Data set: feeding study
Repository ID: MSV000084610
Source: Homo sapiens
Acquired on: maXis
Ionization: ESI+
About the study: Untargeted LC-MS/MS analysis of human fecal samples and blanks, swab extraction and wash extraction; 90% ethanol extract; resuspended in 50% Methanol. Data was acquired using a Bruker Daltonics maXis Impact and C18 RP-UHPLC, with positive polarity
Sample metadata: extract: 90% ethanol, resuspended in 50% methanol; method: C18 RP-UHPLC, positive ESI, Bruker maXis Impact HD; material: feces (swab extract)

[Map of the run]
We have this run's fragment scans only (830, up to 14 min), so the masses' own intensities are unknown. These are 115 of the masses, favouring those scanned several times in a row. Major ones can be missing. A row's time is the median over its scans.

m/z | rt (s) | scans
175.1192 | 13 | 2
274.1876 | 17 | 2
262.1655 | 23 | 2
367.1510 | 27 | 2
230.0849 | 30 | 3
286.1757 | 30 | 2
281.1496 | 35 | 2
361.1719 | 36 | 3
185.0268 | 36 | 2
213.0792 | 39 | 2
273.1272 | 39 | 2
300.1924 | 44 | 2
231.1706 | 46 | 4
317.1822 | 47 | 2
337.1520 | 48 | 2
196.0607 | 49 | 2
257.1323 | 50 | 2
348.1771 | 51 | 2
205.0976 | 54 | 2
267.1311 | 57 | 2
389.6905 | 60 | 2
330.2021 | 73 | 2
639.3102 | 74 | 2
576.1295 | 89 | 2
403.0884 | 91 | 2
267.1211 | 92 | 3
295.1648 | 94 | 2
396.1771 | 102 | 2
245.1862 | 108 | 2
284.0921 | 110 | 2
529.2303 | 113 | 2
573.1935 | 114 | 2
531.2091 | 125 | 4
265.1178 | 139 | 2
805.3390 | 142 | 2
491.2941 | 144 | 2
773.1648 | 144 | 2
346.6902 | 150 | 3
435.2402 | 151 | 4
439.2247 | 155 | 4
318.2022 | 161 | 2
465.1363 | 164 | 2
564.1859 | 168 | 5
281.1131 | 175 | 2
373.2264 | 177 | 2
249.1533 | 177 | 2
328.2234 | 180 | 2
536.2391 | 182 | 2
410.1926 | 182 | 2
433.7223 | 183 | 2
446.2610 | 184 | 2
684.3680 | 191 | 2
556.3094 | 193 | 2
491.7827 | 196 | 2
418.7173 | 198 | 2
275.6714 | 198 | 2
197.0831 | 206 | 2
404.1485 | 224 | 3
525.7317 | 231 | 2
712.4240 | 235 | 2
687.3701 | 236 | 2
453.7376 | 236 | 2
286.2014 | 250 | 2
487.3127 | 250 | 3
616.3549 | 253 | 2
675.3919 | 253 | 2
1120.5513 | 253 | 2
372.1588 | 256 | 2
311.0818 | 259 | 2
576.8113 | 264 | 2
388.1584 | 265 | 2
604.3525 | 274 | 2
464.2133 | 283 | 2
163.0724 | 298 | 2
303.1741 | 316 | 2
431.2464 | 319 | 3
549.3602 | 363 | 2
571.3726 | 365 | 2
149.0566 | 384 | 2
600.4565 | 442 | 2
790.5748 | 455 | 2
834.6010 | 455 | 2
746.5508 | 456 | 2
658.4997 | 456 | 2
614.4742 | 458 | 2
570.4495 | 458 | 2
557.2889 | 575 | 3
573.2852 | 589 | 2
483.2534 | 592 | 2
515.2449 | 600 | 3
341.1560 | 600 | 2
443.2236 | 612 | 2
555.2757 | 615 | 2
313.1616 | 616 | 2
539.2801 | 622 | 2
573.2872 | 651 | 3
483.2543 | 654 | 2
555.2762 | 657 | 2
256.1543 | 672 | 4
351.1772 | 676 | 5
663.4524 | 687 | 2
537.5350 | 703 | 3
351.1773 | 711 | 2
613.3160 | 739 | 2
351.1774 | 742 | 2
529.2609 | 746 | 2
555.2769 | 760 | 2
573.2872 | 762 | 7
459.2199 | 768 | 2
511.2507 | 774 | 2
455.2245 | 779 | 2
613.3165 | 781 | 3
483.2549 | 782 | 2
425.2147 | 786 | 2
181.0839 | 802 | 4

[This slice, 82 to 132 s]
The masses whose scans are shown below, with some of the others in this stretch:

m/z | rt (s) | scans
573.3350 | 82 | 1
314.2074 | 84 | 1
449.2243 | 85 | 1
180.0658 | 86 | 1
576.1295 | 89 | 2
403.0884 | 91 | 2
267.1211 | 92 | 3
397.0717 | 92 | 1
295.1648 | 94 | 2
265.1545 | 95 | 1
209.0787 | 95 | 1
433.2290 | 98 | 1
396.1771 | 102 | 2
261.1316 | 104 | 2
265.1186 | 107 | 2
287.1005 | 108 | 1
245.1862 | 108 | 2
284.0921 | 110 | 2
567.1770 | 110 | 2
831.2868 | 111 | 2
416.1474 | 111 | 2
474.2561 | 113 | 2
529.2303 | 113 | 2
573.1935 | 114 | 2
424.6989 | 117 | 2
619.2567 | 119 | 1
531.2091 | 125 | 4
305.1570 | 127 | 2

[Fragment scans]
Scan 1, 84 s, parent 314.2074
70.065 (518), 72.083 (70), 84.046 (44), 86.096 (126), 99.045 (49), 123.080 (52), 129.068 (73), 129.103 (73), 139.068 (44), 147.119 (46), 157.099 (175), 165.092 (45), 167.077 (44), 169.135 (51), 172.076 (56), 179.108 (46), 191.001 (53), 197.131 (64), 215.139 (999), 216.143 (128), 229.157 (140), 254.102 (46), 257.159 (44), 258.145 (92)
Ion C15H28N3O4+, likely [M+H]+ of C15H27N3O4; structure open. Estimated probability 0.95.
Assigned peaks:
- 70.065 C4H8N+
- 86.096 C5H12N+
- 129.103 C6H13N2O+
- 169.135 C9H17N2O+
- 172.076 C11H10NO+
- 179.108 C11H15O2+
- 215.139 C10H19N2O3+ loss of C5H9NO
- 229.157 C14H19N3+•
- 258.145 C11H20N3O4+ loss of C4H8
Structure candidates for C15H27N3O4 [M+H]+, most likely first:
- 21% Val-Pro-Val, CC(C)C(N)C(=O)N1CCCC1C(=O)NC(C(=O)O)C(C)C
- 6% Pro-Val-Val, CC(C)C(NC(=O)C(NC(=O)C1CCCN1)C(C)C)C(=O)O
- 73% none of these

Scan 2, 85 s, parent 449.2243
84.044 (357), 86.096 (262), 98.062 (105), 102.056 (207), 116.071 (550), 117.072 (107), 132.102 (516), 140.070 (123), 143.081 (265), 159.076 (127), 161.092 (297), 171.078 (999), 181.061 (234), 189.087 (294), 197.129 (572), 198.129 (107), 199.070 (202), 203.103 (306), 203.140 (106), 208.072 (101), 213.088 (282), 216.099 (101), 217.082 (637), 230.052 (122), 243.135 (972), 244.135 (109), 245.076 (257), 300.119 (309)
Ion C18H33N4O9+, likely [M+H]+ of C18H32N4O9; structure open. Estimated probability 0.84.
Assigned peaks:
- 84.044 C4H6NO+
- 86.096 C5H12N+
- 102.056 C4H8NO2+
- 116.071 C5H10NO2+
- 132.102 C6H14NO2+
- 140.070 C7H10NO2+
- 143.081 C6H11N2O2+
- 159.076 C6H11N2O3+
- 161.092 C6H13N2O3+
- 171.078 C7H11N2O3+
- 181.061 C8H9N2O3+
- 189.087 C7H13N2O4+
- 197.129 C10H17N2O2+
- 203.103 C8H15N2O4+
- 203.140 C9H19N2O3+
- 208.072 C9H10N3O3+
- 213.088 C9H13N2O4+
- 216.099 C8H14N3O4+
- 217.082 C8H13N2O5+
- 230.052 C5H12NO9+
- 243.135 C11H19N2O4+
- 245.076 C9H13N2O6+
- 300.119 C12H18N3O6+
Structure candidates for C18H32N4O9 [M+H]+, most likely first:
- 11% CC(C)CC(NC(=O)C(CCC(=O)O)NC(=O)C(NC(=O)C(N)CO)C(C)O)C(=O)O (in silico)
- 5% CCC(C)C(NC(=O)C(CCC(=O)O)NC(=O)C(NC(=O)C(N)CO)C(C)O)C(=O)O (in silico)
- 84% none of these

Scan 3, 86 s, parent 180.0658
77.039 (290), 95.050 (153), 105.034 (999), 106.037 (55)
Composition C9H10NO3+; not identified further. Estimated probability 1.00. Class: Benzene and substituted derivatives.
Assigned peaks:
- 77.039 C6H5+
- 95.050 C6H7O+ loss of C3H3NO2
- 105.034 C7H5O+ loss of C2H5NO2

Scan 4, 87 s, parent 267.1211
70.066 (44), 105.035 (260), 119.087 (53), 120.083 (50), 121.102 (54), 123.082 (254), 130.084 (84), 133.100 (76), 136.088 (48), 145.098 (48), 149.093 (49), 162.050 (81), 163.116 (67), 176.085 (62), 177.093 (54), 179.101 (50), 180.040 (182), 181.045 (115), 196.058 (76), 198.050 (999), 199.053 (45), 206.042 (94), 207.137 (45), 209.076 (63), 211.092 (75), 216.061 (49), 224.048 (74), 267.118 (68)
Tentative composition C12H20NaO5+. The call may need more than this one scan. Estimated probability 0.59.
Assigned peaks:
- 105.035 C7H5O+
- 121.102 C9H13+
- 133.100 C10H13+
- 149.093 C8H14NaO+
- 267.118 C12H20NaO5+ (precursor)

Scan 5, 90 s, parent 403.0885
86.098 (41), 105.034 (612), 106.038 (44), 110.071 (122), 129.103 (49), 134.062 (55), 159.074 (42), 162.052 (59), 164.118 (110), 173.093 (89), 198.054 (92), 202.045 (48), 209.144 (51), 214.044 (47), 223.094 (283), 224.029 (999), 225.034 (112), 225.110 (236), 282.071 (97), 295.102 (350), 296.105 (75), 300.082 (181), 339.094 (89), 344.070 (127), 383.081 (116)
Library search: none. No confident formula. Precursor loses HF to 383.081. Low-mass fragments fit 110.071 C5H8N3+.

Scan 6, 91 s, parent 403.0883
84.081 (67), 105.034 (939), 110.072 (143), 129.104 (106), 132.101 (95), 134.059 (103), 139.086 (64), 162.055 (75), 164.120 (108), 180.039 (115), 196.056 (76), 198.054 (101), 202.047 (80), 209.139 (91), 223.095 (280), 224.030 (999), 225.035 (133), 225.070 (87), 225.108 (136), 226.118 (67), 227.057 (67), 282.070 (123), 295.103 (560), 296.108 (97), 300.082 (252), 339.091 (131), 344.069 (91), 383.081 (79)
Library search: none. No confident formula. Low-mass fragments fit 84.081 C5H10N+.

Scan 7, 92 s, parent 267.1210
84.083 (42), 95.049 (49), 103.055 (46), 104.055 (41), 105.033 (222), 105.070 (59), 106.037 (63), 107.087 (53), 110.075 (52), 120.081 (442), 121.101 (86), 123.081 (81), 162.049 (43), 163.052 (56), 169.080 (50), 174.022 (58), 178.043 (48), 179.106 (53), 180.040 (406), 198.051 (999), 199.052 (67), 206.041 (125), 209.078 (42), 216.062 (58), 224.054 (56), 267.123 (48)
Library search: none. No confident formula. Low-mass fragments fit 121.101 C9H13+, 120.081 C8H10N+, 107.087 C8H11+, 105.070 C8H9+.

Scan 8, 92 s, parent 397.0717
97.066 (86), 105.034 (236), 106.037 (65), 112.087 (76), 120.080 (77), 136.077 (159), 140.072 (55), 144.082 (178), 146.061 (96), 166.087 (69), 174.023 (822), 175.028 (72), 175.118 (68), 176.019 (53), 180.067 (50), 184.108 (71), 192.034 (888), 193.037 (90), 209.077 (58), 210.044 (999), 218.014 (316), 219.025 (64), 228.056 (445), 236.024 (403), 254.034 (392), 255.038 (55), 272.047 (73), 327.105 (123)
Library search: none. Ranked ion formulas (unconfirmed): C18H19Cl2N2O4+ 0.08. Low-mass fragments fit 144.082 C10H10N+, 120.080 C8H10N+, 97.066 C6H9O+.

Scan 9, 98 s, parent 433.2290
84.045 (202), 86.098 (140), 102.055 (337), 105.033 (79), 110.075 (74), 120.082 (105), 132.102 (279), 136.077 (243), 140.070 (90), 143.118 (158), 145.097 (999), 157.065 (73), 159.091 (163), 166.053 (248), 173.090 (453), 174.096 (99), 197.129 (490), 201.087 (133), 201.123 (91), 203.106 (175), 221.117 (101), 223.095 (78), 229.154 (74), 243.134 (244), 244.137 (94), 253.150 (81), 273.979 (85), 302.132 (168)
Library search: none. No confident formula. Low-mass fragments fit 159.091 C10H11N2+, 136.077 C8H10NO+, 120.082 C8H10N+, 102.055 C4H8NO2+, 84.045 C4H6NO+.

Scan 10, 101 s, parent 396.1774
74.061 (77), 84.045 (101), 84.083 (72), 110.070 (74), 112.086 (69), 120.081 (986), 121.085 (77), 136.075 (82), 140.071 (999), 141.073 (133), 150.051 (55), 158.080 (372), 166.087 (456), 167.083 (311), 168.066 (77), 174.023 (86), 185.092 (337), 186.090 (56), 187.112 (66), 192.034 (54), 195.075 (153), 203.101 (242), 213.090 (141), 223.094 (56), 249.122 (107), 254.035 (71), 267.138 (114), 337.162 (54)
[M+H]+ of C18H25N3O7; probably Glu-Thr-Phe, CC(O)C(NC(=O)C(N)CCC(=O)O)C(=O)NC(Cc1ccccc1)C(=O)O or a near isomer. Estimated probability 0.73. Class: Polypeptides.
Assigned peaks:
- 84.045 C4H6NO+
- 120.081 C8H10N+
- 136.075 C8H10NO+
- 140.071 C7H10NO2+
- 150.051 C3H8N3O4+
- 158.080 C7H12NO3+
- 166.087 C9H12NO2+
- 167.083 C8H11N2O2+
- 168.066 C8H10NO3+
- 185.092 C8H13N2O3+
- 187.112 C13H15O+
- 203.101 C8H15N2O4+
- 213.090 C14H13O2+
- 249.122 C13H17N2O3+
- 267.138 C16H17N3O+•

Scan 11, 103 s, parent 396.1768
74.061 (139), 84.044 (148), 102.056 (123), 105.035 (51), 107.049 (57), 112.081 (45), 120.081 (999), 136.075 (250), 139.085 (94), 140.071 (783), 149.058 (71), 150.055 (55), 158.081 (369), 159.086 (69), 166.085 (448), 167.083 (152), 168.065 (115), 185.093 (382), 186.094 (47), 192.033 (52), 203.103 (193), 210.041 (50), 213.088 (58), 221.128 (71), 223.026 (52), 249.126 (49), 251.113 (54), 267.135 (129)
[M+H]+ of C18H25N3O7; probably Glu-Thr-Phe, CC(O)C(NC(=O)C(N)CCC(=O)O)C(=O)NC(Cc1ccccc1)C(=O)O or a near isomer. Estimated probability 0.73. Class: Polypeptides.
Assigned peaks:
- 74.061 C3H8NO+
- 84.044 C4H6NO+
- 102.056 C4H8NO2+
- 107.049 C7H7O+
- 120.081 C8H10N+
- 136.075 C8H10NO+
- 139.085 C7H11N2O+
- 140.071 C7H10NO2+
- 150.055 C8H8NO2+
- 158.081 C7H12NO3+
- 166.085 C9H12NO2+
- 168.065 C8H10NO3+
- 185.093 C8H13N2O3+
- 203.103 C8H15N2O4+
- 210.041 C9H8NO5+
- 213.088 C9H13N2O4+
- 221.128 C12H17N2O2+
- 251.113 C10H19O7+
- 267.135 C13H19N2O4+

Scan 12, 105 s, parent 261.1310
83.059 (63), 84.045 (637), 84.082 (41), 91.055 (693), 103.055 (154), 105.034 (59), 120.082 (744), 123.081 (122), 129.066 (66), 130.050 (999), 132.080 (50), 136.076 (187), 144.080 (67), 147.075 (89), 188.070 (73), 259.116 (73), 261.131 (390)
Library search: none. No confident formula. Low-mass fragments fit 136.076 C8H10NO+, 129.066 C5H9N2O2+, 120.082 C8H10N+, 103.055 C8H7+, 91.055 C7H7+, 84.045 C4H6NO+.

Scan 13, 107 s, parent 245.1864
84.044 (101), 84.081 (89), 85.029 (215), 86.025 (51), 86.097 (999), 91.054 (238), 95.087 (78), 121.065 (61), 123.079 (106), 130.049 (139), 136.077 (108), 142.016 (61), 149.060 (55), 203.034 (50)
Tentative composition C12H25N2O3+. Estimated probability 0.55. Class: Carboxylic acids and derivatives.
Assigned peaks:
- 84.044 C4H6NO+
- 84.081 C5H10N+
- 85.029 C4H5O2+
- 86.097 C5H12N+
- 91.054 C7H7+
- 121.065 C8H9O+
- 130.049 C5H8NO3+

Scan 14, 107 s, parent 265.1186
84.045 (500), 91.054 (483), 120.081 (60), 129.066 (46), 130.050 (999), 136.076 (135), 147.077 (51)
Phenylacetylglutamine, C13H16N2O4, [M+H]+, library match (level 2). SMILES N=C(O)CCC(N=C(O)Cc1ccccc1)C(=O)O. (Organic acids and derivatives > Carboxylic acids and derivatives).
Assigned peaks:
- 84.045 C4H6NO+
- 91.054 C7H7+ benzyl/tropylium
- 129.066 C5H9N2O2+
- 130.050 C5H8NO3+ from *C(CCC(=N)O)C(=O)O
- 136.076 C8H10NO+ from *N=C(O)Cc1ccccc1
- 147.077 C5H11N2O3+

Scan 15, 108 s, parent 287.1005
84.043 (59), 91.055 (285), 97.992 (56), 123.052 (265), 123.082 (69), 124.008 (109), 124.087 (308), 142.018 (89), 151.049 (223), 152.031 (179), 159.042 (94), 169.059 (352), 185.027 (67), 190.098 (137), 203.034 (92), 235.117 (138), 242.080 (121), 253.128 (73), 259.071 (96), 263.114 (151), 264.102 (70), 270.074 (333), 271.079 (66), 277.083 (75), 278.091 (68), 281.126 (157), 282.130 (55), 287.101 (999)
Elutes with scan 14, and the two masses fit one molecule, C13H16N2O4, as [M+H]+ there and [M+Na]+ here. Tentatively Phenylacetylglutamine, NC(=O)CCC(NC(=O)Cc1ccccc1)C(=O)O (C13H16N2O4, [M+Na]+). Estimated probability 0.56. Class: Carboxylic acids and derivatives.
Assigned peaks:
- 91.055 C7H7+
- 123.052 C4H8N2NaO+
- 151.049 C5H8N2NaO2+
- 159.042 C8H8NaO2+
- 169.059 C5H10N2NaO3+
- 203.034 C11H7O4+
- 242.080 C12H13NNaO3+ loss of CH3NO
- 270.074 C13H13NNaO4+ loss of NH3
- 287.101 C13H16N2NaO4+ (precursor)
Structure candidates for C13H16N2O4 [M+Na]+, most likely first:
- 56% Phenylacetylglutamine, NC(=O)CCC(NC(=O)Cc1ccccc1)C(=O)O
- 44% none of these

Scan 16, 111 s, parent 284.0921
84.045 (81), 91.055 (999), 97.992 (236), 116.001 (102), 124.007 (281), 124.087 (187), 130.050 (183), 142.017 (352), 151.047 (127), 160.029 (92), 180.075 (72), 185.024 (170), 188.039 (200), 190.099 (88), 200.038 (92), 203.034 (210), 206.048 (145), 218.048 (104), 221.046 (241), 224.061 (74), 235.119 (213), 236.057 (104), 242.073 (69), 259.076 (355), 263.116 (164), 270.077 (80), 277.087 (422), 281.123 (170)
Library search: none. No confident formula. Low-mass fragments fit 130.050 C5H8NO3+, 91.055 C7H7+, 84.045 C4H6NO+.

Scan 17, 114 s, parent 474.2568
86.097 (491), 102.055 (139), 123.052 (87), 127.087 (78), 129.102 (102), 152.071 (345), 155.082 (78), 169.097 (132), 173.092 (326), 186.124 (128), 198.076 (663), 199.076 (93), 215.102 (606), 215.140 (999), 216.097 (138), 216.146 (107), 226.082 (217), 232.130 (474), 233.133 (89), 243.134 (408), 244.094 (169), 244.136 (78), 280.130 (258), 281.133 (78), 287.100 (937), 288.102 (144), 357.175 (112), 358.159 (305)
Ion C20H36N5O8+, likely [M+H]+ of C20H35N5O8; structure open. Estimated probability 0.97. Class: Polypeptides.
Assigned peaks:
- 86.097 C5H12N+
- 102.055 C4H8NO2+
- 127.087 C6H11N2O+
- 129.102 C6H13N2O+
- 152.071 C8H10NO2+
- 155.082 C7H11N2O2+
- 169.097 C8H13N2O2+
- 173.092 C7H13N2O3+
- 186.124 C8H16N3O2+
- 199.076 C13H11O2+
- 215.102 C9H15N2O4+
- 215.140 C10H19N2O3+
- 216.097 C8H14N3O4+
- 216.146 C8H18N5O2+
- 226.082 C9H12N3O4+
- 232.130 C9H18N3O4+
- 243.134 C11H19N2O4+
- 280.130 C13H18N3O4+
- 357.175 C15H25N4O6+
- 358.159 C15H24N3O7+

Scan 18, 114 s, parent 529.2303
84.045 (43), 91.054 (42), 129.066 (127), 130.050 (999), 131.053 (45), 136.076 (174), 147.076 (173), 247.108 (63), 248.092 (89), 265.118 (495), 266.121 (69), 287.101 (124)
Composition C26H33N4O8+; not identified further. Estimated probability 1.00. Class: Carboxylic acids and derivatives.
Assigned peaks:
- 84.045 C4H6NO+
- 91.054 C7H7+
- 129.066 C5H9N2O2+
- 130.050 C5H8NO3+
- 136.076 C8H10NO+
- 147.076 C5H11N2O3+
- 247.108 C13H15N2O3+
- 248.092 C13H14NO4+
- 265.118 C13H17N2O4+
- 287.101 C15H15N2O4+

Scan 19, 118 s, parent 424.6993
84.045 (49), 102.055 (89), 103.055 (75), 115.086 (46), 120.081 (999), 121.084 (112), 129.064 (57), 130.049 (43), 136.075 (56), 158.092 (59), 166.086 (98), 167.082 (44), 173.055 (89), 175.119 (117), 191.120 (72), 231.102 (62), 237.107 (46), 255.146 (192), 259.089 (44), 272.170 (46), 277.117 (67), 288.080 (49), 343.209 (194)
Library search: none. No confident formula. Low-mass fragments fit 173.055 C6H9N2O4+, 120.081 C8H10N+, 103.055 C8H7+, 102.055 C4H8NO2+.

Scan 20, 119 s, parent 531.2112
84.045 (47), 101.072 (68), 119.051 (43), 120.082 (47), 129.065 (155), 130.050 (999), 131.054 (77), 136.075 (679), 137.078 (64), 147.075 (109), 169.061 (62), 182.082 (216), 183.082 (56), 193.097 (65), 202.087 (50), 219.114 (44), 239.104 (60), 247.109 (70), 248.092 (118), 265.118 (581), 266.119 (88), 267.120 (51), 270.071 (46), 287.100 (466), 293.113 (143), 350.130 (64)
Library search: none. No confident formula. Low-mass fragments fit 130.050 C5H8NO3+, 129.065 C5H9N2O2+.

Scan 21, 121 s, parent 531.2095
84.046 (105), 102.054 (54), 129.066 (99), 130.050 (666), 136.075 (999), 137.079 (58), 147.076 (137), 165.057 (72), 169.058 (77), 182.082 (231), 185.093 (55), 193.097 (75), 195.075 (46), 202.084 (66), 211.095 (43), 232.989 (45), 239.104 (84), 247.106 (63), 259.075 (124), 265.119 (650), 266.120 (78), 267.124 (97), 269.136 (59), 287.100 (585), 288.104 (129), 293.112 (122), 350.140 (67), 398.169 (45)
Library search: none. No confident formula. Low-mass fragments fit 147.076 C5H11N2O3+, 130.050 C5H8NO3+, 102.054 C4H8NO2+.

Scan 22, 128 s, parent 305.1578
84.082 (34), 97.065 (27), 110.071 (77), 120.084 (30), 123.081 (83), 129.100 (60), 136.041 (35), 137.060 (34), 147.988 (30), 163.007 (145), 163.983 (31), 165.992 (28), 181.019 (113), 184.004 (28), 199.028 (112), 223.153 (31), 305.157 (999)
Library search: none. No confident formula. Low-mass fragments fit 110.071 C5H8N3+.

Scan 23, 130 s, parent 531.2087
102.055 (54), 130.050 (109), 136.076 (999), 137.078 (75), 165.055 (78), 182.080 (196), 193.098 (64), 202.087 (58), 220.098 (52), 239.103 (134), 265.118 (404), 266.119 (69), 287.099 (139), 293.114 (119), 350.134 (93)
Ion C25H31N4O9+, likely [M+H]+ of C25H30N4O9; structure open. Estimated probability 0.97. Class: Polypeptides.
Assigned peaks:
- 102.055 C4H8NO2+
- 130.050 C5H8NO3+
- 136.076 C8H10NO+
- 165.055 C9H9O3+
- 182.080 C9H12NO3+
- 193.098 C10H13N2O2+
- 202.087 C12H12NO2+
- 220.098 C12H14NO3+
- 239.103 C11H15N2O4+
- 265.118 C13H17N2O4+
- 287.099 C10H15N4O6+
- 293.114 C14H17N2O5+
- 350.134 C16H20N3O6+
Structure candidates for C25H30N4O9 [M+H]+, most likely first:
- 21% NC(Cc1ccc(O)cc1)C(=O)NC(CCC(=O)O)C(=O)NCC(=O)NC(Cc1ccc(O)cc1)C(=O)O (in silico)
- 79% none of these

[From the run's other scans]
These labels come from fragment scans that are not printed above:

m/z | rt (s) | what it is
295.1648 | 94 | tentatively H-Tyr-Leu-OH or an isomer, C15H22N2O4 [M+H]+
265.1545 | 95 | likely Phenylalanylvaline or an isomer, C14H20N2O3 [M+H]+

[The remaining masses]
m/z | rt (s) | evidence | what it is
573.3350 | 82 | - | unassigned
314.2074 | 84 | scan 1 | probably C15H27N3O4 [M+H]+
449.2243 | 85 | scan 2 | probably C18H32N4O9 [M+H]+
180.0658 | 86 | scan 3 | C9H10NO3+
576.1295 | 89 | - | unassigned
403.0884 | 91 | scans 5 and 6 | unassigned
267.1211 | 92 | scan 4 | tentatively C12H20NaO5+
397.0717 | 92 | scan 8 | unassigned
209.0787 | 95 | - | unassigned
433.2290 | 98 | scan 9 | unassigned
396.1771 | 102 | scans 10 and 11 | likely Glu-Thr-Phe or an isomer, C18H25N3O7 [M+H]+
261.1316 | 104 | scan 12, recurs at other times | unassigned (perhaps background, or a peak's tail)
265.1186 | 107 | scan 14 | putatively Phenylacetylglutamine, C13H16N2O4 [M+H]+
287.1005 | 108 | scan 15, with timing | probably [M+Na]+ of the molecule that gives 265.1186 (putatively Phenylacetylglutamine)
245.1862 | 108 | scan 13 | tentatively C12H25N2O3+
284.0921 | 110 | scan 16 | unassigned
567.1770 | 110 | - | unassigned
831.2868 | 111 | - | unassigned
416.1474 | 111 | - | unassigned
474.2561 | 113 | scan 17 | probably C20H35N5O8 [M+H]+
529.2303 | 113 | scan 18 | C26H33N4O8+
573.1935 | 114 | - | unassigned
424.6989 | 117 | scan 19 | unassigned
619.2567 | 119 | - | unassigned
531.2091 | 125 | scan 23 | probably C25H30N4O9 [M+H]+
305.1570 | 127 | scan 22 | unassigned

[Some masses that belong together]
- At 107 s, 2 masses probably come from one molecule, putatively Phenylacetylglutamine (C13H16N2O4): 265.1186 [M+H]+ and 287.1005 [M+Na]+.